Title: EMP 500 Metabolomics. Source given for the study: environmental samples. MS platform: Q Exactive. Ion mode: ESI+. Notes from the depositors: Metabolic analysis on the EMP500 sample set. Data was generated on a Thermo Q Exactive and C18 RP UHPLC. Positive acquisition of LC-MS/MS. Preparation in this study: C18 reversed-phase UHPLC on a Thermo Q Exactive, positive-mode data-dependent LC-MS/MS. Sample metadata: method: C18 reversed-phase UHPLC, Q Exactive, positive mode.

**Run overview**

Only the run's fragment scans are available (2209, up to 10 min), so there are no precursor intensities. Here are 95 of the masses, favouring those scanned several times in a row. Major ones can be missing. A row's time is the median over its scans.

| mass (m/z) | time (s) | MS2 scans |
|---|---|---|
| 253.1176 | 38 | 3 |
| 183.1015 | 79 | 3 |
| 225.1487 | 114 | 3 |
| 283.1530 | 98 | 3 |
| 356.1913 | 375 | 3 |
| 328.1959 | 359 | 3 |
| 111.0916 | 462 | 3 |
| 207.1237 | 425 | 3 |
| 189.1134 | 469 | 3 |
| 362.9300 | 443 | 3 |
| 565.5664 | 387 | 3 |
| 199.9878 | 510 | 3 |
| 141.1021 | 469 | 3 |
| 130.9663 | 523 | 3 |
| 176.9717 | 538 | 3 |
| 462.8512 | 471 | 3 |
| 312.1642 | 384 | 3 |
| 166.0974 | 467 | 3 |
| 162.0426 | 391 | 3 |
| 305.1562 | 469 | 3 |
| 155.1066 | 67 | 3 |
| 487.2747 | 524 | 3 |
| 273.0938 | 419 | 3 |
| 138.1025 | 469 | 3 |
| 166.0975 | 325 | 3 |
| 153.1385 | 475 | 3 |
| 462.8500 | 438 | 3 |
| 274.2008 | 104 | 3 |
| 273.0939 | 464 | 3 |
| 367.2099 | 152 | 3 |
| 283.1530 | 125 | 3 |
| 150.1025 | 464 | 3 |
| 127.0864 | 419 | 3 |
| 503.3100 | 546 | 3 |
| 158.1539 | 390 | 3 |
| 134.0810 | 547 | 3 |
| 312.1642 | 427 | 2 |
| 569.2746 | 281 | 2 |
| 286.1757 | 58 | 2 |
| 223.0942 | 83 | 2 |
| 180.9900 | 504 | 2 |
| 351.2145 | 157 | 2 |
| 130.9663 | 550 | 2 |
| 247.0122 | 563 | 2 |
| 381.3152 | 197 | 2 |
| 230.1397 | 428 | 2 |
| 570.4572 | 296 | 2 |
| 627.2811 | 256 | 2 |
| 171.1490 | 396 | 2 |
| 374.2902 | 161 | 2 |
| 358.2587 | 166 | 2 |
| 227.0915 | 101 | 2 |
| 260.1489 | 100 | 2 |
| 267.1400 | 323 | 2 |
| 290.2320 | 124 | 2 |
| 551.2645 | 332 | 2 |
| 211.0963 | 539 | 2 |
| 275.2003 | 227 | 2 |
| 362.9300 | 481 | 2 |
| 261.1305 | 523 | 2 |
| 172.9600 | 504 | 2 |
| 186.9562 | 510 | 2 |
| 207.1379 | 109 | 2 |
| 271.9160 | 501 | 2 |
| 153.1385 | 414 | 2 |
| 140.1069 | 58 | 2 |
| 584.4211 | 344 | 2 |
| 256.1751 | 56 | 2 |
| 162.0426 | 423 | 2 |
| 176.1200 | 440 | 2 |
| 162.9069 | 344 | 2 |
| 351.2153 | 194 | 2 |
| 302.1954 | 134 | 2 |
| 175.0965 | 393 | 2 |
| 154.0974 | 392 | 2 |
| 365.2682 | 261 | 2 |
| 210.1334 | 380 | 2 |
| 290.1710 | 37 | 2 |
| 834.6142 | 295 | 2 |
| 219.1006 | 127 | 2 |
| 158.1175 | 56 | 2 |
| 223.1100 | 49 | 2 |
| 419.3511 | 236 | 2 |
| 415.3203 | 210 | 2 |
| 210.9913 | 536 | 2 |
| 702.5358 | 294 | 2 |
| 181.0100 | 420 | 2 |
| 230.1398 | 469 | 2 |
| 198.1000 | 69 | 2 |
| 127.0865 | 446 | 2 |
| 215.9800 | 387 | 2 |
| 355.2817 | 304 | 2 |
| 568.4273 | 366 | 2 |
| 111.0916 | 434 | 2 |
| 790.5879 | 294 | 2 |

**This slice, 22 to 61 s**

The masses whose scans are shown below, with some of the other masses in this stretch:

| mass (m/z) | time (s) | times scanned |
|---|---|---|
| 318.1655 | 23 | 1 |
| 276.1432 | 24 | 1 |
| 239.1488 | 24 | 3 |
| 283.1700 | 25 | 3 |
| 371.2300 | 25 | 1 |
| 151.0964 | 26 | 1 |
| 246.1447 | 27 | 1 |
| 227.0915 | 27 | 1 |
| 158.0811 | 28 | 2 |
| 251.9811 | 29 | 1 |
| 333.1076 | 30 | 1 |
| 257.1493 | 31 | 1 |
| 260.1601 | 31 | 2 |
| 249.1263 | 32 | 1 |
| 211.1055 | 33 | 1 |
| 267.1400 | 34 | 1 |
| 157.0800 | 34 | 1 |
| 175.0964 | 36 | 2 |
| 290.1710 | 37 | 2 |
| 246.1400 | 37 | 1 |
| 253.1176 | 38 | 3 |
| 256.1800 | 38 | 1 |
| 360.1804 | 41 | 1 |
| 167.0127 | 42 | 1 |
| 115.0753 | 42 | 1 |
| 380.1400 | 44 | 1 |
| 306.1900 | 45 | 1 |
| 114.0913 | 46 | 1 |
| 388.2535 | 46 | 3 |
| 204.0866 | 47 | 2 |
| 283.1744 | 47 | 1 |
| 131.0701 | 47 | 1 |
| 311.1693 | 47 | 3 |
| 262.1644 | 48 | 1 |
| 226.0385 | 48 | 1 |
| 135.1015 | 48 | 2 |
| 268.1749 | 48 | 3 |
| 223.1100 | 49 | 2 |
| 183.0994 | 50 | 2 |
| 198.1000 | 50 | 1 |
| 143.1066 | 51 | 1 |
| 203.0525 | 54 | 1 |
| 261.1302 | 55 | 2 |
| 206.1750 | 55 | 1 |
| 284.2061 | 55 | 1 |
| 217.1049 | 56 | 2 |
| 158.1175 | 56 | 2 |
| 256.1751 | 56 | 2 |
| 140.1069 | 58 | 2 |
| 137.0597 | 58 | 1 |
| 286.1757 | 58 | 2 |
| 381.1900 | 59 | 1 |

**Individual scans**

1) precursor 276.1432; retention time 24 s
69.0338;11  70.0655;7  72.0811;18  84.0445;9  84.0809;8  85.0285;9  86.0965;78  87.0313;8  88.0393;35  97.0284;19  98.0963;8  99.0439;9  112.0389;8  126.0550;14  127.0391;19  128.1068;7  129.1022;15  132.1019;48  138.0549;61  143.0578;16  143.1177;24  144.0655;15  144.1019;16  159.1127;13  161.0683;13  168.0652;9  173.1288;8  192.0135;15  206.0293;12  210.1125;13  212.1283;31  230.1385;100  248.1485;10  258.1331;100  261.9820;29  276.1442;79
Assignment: Best ion formula, uncertain: C12H22NO6+. A better scan would help confirm this.
Fragment ions: m/z 69.0338 C4H5O+; m/z 70.0655 C4H8N+; m/z 72.0811 C4H10N+; m/z 84.0445 C4H6NO+ (C8H16O5 lost); m/z 84.0809 C5H10N+ (C7H12O6 lost); m/z 85.0285 C4H5O2+ (C8H17NO4 lost); m/z 86.0965 C5H12N+ (C7H10O6 lost); m/z 88.0393 C3H6NO2+ (C9H16O4 lost); m/z 97.0284 C5H5O2+ (C7H17NO4 lost); m/z 98.0963 C6H12N+ (C6H10O6 lost); m/z 99.0439 C5H7O2+ (C7H15NO4 lost); m/z 112.0389 C5H6NO2+ (C7H16O4 lost); m/z 126.0550 C6H8NO2+ (C6H14O4 lost); m/z 127.0391 C6H7O3+ (C6H15NO3 lost); m/z 128.1068 C7H14NO+ (C5H8O5 lost); m/z 132.1019 C6H14NO2+ (C6H8O4 lost); m/z 138.0549 C7H8NO2+; m/z 144.0655 C6H10NO3+ (C6H12O3 lost); m/z 144.1019 C7H14NO2+ (C5H8O4 lost); m/z 210.1125 C11H16NO3+; m/z 212.1283 C11H18NO3+ (CH2O2 + H2O lost); m/z 230.1385 C11H20NO4+ (CH2O2 lost); m/z 248.1485 C11H22NO5+ (CO lost); m/z 258.1331 C12H20NO5+ (H2O lost); m/z 276.1442 C12H22NO6+ (precursor)
Ranked candidates for C12H23NO7 [M+H-H2O]+: 20% CC(C)CC(NC(C=O)C(O)C(O)C(O)CO)C(=O)O; 5% CC(C)CC(NCC(=O)C(O)C(O)C(O)CO)C(=O)O; 75% not listed

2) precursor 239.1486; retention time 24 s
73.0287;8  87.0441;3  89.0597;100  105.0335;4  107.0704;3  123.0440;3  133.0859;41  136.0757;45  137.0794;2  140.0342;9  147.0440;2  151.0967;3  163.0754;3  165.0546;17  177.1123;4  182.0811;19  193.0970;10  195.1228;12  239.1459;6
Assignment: [M+H]+ of C10H22O6, probably pentaethylene glycol, OCCOCCOCCOCCOCCO. Class: Organooxygen compounds.
Fragment ions: m/z 73.0287 C3H5O2+; m/z 89.0597 C4H9O2+ (C6H14O4 lost); m/z 133.0859 C6H13O3+ (C4H10O3 lost); m/z 177.1123 C8H17O4+ (C2H6O2 lost); m/z 195.1228 C8H19O5+ (C2H4O lost)
Ranked candidates for C10H22O6 [M+H]+: 73% pentaethylene glycol, OCCOCCOCCOCCOCCO; 27% not listed

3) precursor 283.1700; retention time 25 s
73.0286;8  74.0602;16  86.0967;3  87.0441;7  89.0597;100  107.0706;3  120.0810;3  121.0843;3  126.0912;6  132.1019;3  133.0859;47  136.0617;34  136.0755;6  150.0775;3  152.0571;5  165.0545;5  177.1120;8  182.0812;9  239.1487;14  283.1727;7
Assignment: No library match. No confident formula. By mass alone: 136.0617 C5H6N5+, 133.0859 C6H13O3+, 89.0597 C4H9O2+, 87.0441 C4H7O2+, 74.0602 C3H8NO+, 73.0286 C3H5O2+.

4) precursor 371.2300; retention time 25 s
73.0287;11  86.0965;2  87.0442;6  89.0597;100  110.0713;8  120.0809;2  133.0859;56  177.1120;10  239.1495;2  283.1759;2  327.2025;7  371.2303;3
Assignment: Likely Octaethylene glycol, OCCOCCOCCOCCOCCOCCOCCOCCO or a close isomer (C16H34O9, [M+H]+).
Fragment ions: m/z 73.0287 C3H5O2+; m/z 87.0442 C4H7O2+; m/z 89.0597 C4H9O2+; m/z 133.0859 C6H13O3+; m/z 177.1120 C8H17O4+ (C8H18O5 lost); m/z 327.2025 C14H31O8+ (C2H4O lost); m/z 371.2303 C16H35O9+ (precursor)
Ranked candidates for C16H34O9 [M+H]+: 46% Octaethylene glycol, OCCOCCOCCOCCOCCOCCOCCOCCO; 54% not listed

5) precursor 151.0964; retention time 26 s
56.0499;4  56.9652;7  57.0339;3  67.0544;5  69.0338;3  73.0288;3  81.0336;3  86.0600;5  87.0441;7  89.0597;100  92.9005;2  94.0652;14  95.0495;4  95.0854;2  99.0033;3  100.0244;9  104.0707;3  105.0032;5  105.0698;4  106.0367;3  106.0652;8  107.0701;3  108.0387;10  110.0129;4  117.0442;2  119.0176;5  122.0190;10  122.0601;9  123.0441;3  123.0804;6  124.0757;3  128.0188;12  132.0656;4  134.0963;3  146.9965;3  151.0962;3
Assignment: C6H15O4+; most likely C6H14O4 as [M+H]+. No structure assigned.
Fragment ions: m/z 67.0544 C5H7+; m/z 87.0441 C4H7O2+; m/z 89.0597 C4H9O2+ (C2H6O2 lost); m/z 151.0962 C6H15O4+ (precursor)
Ranked candidates for C6H14O4 [M+H]+: 47% Triethylene glycol, OCCOCCOCCO; 53% not listed

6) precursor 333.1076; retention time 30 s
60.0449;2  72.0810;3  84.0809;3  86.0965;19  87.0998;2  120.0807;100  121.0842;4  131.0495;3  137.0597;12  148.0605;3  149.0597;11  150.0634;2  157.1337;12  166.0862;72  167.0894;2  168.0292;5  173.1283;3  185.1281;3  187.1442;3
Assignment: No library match. Tentative formulas, best first: C16H17N2O6+, score 0.67. Top candidate: [M+H]+ of C16H16N2O6. Under C16H17N2O6+: fragment formulas: 168.0292 C7H6NO4+, 166.0862 C9H12NO2+, 149.0597 C9H9O2+, 137.0597 C8H9O2+, 120.0807 C8H10N+.

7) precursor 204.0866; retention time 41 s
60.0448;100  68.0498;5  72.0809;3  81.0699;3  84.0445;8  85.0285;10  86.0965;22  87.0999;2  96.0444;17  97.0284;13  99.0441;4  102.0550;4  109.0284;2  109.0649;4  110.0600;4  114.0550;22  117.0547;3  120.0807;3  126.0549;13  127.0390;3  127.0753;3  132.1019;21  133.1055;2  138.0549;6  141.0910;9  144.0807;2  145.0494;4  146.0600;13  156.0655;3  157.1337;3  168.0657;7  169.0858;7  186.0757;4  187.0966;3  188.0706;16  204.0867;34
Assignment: The ion is C8H14NO5+.
Fragment ions: m/z 60.0448 C2H6NO+ (C6H8O4 lost); m/z 68.0498 C4H6N+ (C4H8O5 lost); m/z 84.0445 C4H6NO+ (C4H8O4 lost); m/z 85.0285 C4H5O2+ (C4H9NO3 lost); m/z 86.0965 C5H12N+ (C3H2O5 lost); m/z 96.0444 C5H6NO+ (C3H8O4 lost); m/z 97.0284 C5H5O2+ (C3H9NO3 lost); m/z 102.0550 C4H8NO2+ (C4H6O3 lost); m/z 110.0600 C6H8NO+ (C2H6O4 lost); m/z 114.0550 C5H8NO2+ (C3H6O3 lost); m/z 126.0549 C6H8NO2+ (C2H6O3 lost); m/z 132.1019 C6H14NO2+ (C2O3 lost); m/z 138.0549 C7H8NO2+; m/z 145.0494 C6H9O4+ (C2H5NO lost); m/z 168.0657 C8H10NO3+ (2 H2O lost); m/z 204.0867 C8H14NO5+ (precursor)

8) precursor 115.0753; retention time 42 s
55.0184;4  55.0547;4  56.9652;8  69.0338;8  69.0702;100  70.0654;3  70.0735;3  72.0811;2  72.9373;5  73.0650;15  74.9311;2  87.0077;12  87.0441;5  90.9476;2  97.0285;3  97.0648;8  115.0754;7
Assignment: C6H11O2+; most likely C6H10O2 as [M+H]+. No structure assigned. Class: Lactones.
Fragment ions: m/z 69.0338 C4H5O+ (C2H6O lost); m/z 69.0702 C5H9+ (CH2O2 lost); m/z 73.0650 C4H9O+ (C2H2O lost); m/z 87.0441 C4H7O2+ (C2H4 lost); m/z 97.0648 C6H9O+ (H2O lost); m/z 115.0754 C6H11O2+ (precursor)

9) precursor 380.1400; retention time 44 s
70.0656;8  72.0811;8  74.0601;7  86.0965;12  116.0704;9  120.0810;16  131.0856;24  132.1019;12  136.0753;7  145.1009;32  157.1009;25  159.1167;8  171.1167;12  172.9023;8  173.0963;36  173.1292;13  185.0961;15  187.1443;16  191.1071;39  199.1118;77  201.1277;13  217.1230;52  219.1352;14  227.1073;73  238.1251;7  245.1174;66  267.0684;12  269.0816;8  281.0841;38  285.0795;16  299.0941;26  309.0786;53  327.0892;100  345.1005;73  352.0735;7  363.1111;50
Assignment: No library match. No confident formula. By mass alone: 171.1167 C13H15+, 159.1167 C12H15+, 157.1009 C12H13+, 145.1009 C11H13+, 131.0856 C10H11+, 120.0810 C8H10N+, 116.0704 C5H10NO2+, 86.0965 C5H12N+, 74.0601 C3H8NO+, 72.0811 C4H10N+, 70.0656 C4H8N+.

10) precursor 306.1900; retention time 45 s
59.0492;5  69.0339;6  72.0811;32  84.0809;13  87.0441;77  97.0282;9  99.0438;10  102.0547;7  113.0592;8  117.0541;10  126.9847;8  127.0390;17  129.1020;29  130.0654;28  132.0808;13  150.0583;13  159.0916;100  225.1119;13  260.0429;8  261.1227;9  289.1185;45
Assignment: Best ion formula, uncertain: C14H28NO6+. A better scan would help confirm this.
Fragment ions: m/z 59.0492 C3H7O+; m/z 69.0339 C4H5O+; m/z 72.0811 C4H10N+; m/z 84.0809 C5H10N+; m/z 87.0441 C4H7O2+; m/z 97.0282 C5H5O2+; m/z 99.0438 C5H7O2+; m/z 102.0547 C4H8NO2+; m/z 113.0592 C6H9O2+ (C8H19NO4 lost); m/z 117.0541 C5H9O3+ (C9H19NO3 lost); m/z 127.0390 C6H7O3+; m/z 130.0654 C9H8N+; m/z 132.0808 C9H10N+; m/z 225.1119 C12H17O4+

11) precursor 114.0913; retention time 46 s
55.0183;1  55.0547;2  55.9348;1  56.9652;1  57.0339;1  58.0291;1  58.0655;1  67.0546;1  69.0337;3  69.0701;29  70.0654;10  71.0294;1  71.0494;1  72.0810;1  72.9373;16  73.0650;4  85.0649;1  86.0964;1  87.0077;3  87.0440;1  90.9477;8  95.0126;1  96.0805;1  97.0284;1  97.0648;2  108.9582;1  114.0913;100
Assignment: The ion is C6H12NO+. May be an in-source fragment.
Fragment ions: m/z 55.0547 C4H7+ (C2H5NO lost); m/z 58.0291 C2H4NO+ (C4H8 lost); m/z 67.0546 C5H7+ (CH5NO lost); m/z 69.0337 C4H5O+ (C2H7N lost); m/z 69.0701 C5H9+ (CH3NO lost); m/z 70.0654 C4H8N+ (C2H4O lost); m/z 72.0810 C4H10N+ (C2H2O lost); m/z 73.0650 C4H9O+ (C2H3N lost); m/z 97.0648 C6H9O+ (NH3 lost); m/z 114.0913 C6H12NO+ (precursor)

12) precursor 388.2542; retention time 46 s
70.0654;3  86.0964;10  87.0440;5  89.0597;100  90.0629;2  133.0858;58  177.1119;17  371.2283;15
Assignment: [M+NH4]+ of C16H34O9, probably Octaethylene glycol, OCCOCCOCCOCCOCCOCCOCCOCCO. Class: Organooxygen compounds.
Fragment ions: m/z 87.0440 C4H7O2+; m/z 89.0597 C4H9O2+; m/z 133.0858 C6H13O3+; m/z 177.1119 C8H17O4+; m/z 371.2283 C16H35O9+ (NH3 lost)
Ranked candidates for C16H34O9 [M+NH4]+: 90% Octaethylene glycol, OCCOCCOCCOCCOCCOCCOCCOCCO; 10% not listed

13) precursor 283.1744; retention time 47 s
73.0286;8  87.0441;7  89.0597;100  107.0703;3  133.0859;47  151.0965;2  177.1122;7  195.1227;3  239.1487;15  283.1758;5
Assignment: C12H26O7, seen as [M+H]+. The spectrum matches Hexaethylene glycol, OCCOCCOCCOCCOCCOCCO (MSI level 2). Compound class: Organic oxygen compounds / Organooxygen compounds.
Fragment ions: m/z 87.0441 C4H7O2+; m/z 89.0597 C4H9O2+ (C8H18O5 lost); m/z 133.0859 C6H13O3+ (C6H14O4 lost); m/z 151.0965 C6H15O4+ (C6H12O3 lost); m/z 177.1122 C8H17O4+ (C4H10O3 lost); m/z 195.1227 C8H19O5+ (C4H8O2 lost); m/z 239.1487 C10H23O6+ (C2H4O lost); m/z 283.1758 C12H27O7+ (precursor)

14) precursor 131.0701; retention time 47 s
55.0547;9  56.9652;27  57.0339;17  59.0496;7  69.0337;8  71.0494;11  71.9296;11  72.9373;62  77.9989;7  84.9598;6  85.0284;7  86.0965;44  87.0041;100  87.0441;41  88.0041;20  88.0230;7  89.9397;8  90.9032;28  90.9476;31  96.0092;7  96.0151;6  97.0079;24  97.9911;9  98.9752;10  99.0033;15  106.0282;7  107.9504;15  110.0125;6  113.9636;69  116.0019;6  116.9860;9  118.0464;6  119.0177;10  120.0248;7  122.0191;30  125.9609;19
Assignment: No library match. No confident formula. Neutral losses: C2H4O2 to 71.0494. By mass alone: 87.0441 C4H7O2+, 85.0284 C4H5O2+, 71.0494 C4H7O+, 69.0337 C4H5O+, 59.0496 C3H7O+, 57.0339 C3H5O+, 55.0547 C4H7+.

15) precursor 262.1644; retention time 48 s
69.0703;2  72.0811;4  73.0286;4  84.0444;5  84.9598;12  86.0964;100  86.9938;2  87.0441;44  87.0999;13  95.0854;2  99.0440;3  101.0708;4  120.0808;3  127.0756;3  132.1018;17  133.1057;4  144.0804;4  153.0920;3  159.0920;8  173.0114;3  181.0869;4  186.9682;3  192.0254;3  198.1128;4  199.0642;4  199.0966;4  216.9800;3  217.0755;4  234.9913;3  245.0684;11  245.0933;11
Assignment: C12H24NO5+; most likely C12H23NO5 as [M+H]+. No structure assigned. Class: Carboxylic acids and derivatives.
Fragment ions: m/z 73.0286 C3H5O2+ (C9H19NO3 lost); m/z 84.0444 C4H6NO+ (C8H18O4 lost); m/z 86.0964 C5H12N+ (C7H12O5 lost); m/z 87.0441 C4H7O2+ (C8H17NO3 lost); m/z 132.1018 C6H14NO2+ (C6H10O3 lost); m/z 144.0804 C10H10N+

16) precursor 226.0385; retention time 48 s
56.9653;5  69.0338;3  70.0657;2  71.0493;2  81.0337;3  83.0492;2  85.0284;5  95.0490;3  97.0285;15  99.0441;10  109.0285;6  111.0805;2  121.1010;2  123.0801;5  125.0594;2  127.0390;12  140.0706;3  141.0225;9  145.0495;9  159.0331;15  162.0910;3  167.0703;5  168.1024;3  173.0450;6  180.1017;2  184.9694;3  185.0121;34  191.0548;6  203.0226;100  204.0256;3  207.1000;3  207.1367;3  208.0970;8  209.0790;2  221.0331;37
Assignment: Likely metal adduct ion.

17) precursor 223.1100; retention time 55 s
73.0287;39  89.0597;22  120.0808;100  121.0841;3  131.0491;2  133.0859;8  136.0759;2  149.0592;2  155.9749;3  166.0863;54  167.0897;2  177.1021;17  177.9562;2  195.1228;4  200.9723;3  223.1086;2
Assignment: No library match. No confident formula. By mass alone: 133.0859 C6H13O3+, 89.0597 C4H9O2+, 73.0287 C3H5O2+.

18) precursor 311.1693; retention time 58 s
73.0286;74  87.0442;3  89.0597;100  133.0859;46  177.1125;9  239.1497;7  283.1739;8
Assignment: C13H27O8+; most likely C13H26O8 as [M+H]+. No structure assigned. Class: Carboxylic acids and derivatives.
Fragment ions: m/z 73.0286 C3H5O2+; m/z 89.0597 C4H9O2+; m/z 133.0859 C6H13O3+ (C7H14O5 lost); m/z 177.1125 C8H17O4+ (C5H10O4 lost); m/z 239.1497 C10H23O6+ (C3H4O2 lost); m/z 283.1739 C12H27O7+ (CO lost)
Ranked candidates for C13H26O8 [M+H]+: 58% O=COCCOCCOCCOCCOCCOCCO; 3% O=C(O)CCOCCOCCOCCOCCOCCO; 39% not listed

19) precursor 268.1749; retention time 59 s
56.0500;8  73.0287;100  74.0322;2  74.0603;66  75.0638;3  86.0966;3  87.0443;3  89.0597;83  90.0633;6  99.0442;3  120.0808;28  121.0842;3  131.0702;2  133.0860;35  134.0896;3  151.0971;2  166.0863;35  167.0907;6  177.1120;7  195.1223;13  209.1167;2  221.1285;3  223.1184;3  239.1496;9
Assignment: C11H26NO6+; most likely C11H25NO6 as [M+H]+. No structure assigned.
Fragment ions: m/z 56.0500 C3H6N+; m/z 73.0287 C3H5O2+; m/z 74.0603 C3H8NO+ (C8H18O5 lost); m/z 89.0597 C4H9O2+ (C7H17NO4 lost); m/z 120.0808 C8H10N+; m/z 133.0860 C6H13O3+ (C5H13NO3 lost); m/z 166.0863 C9H12NO2+; m/z 177.1120 C8H17O4+ (C3H9NO2 lost); m/z 195.1223 C8H19O5+ (C3H7NO lost); m/z 239.1496 C10H23O6+ (CH3N lost)
Ranked candidates for C11H25NO6 [M+H]+: 17% NCOCCOCCOCCOCCOCCO (in silico); 83% not listed

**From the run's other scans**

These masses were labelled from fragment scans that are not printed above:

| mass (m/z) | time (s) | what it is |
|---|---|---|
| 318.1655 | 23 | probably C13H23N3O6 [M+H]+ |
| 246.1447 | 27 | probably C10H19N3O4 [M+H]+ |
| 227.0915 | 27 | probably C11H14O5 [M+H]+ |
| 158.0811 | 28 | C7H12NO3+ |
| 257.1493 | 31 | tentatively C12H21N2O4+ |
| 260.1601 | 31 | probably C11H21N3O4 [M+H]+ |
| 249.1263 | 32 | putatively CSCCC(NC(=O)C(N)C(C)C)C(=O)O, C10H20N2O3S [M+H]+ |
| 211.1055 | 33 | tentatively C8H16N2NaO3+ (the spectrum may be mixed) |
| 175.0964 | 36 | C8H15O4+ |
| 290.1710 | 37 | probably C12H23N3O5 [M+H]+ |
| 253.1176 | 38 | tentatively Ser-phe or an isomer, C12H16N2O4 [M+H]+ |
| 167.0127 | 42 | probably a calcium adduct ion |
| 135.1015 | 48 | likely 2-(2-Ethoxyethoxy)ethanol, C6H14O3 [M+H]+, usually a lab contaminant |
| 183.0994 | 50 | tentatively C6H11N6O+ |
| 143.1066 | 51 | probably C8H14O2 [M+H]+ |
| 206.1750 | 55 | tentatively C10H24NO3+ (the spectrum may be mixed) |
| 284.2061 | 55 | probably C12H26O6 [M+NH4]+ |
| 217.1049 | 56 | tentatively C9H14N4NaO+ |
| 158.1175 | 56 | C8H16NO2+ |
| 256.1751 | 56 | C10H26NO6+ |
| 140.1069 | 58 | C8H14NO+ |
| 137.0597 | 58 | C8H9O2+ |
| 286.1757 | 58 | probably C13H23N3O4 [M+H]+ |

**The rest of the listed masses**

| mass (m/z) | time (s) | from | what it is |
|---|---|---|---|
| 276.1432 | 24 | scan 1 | tentatively C12H22NO6+ |
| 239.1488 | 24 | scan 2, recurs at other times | likely pentaethylene glycol, C10H22O6 [M+H]+, usually a lab contaminant (perhaps background, or a peak's tail) |
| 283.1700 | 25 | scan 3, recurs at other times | unknown (perhaps background, or a peak's tail) |
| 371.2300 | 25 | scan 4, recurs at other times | likely Octaethylene glycol or an isomer, C16H34O9 [M+H]+, usually a lab contaminant (perhaps background, or a peak's tail) |
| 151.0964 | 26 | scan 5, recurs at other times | probably C6H14O4 [M+H]+ (perhaps background, or a peak's tail) |
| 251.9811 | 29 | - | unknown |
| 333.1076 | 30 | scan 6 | unknown |
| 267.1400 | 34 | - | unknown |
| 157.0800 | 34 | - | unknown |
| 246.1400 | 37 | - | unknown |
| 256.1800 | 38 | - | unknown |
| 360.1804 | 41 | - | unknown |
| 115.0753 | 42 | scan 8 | probably C6H10O2 [M+H]+ |
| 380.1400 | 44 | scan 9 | unknown |
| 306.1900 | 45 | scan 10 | tentatively C14H28NO6+ |
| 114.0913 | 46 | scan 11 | C6H12NO+ |
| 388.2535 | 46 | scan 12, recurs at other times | likely Octaethylene glycol, C16H34O9 [M+NH4]+, usually a lab contaminant (perhaps background, or a peak's tail) |
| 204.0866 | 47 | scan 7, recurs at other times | C8H14NO5+ (perhaps background, or a peak's tail) |
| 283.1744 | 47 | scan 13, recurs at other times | putatively Hexaethylene glycol, C12H26O7 [M+H]+, usually a lab contaminant (perhaps background, or a peak's tail) |
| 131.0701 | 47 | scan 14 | unknown |
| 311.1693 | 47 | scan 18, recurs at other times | probably C13H26O8 [M+H]+ (perhaps background, or a peak's tail) |
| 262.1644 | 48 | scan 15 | probably C12H23NO5 [M+H]+ |
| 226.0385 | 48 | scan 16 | probably a metal adduct ion |
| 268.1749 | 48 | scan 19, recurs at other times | probably C11H25NO6 [M+H]+ (perhaps background, or a peak's tail) |
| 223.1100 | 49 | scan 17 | unknown |
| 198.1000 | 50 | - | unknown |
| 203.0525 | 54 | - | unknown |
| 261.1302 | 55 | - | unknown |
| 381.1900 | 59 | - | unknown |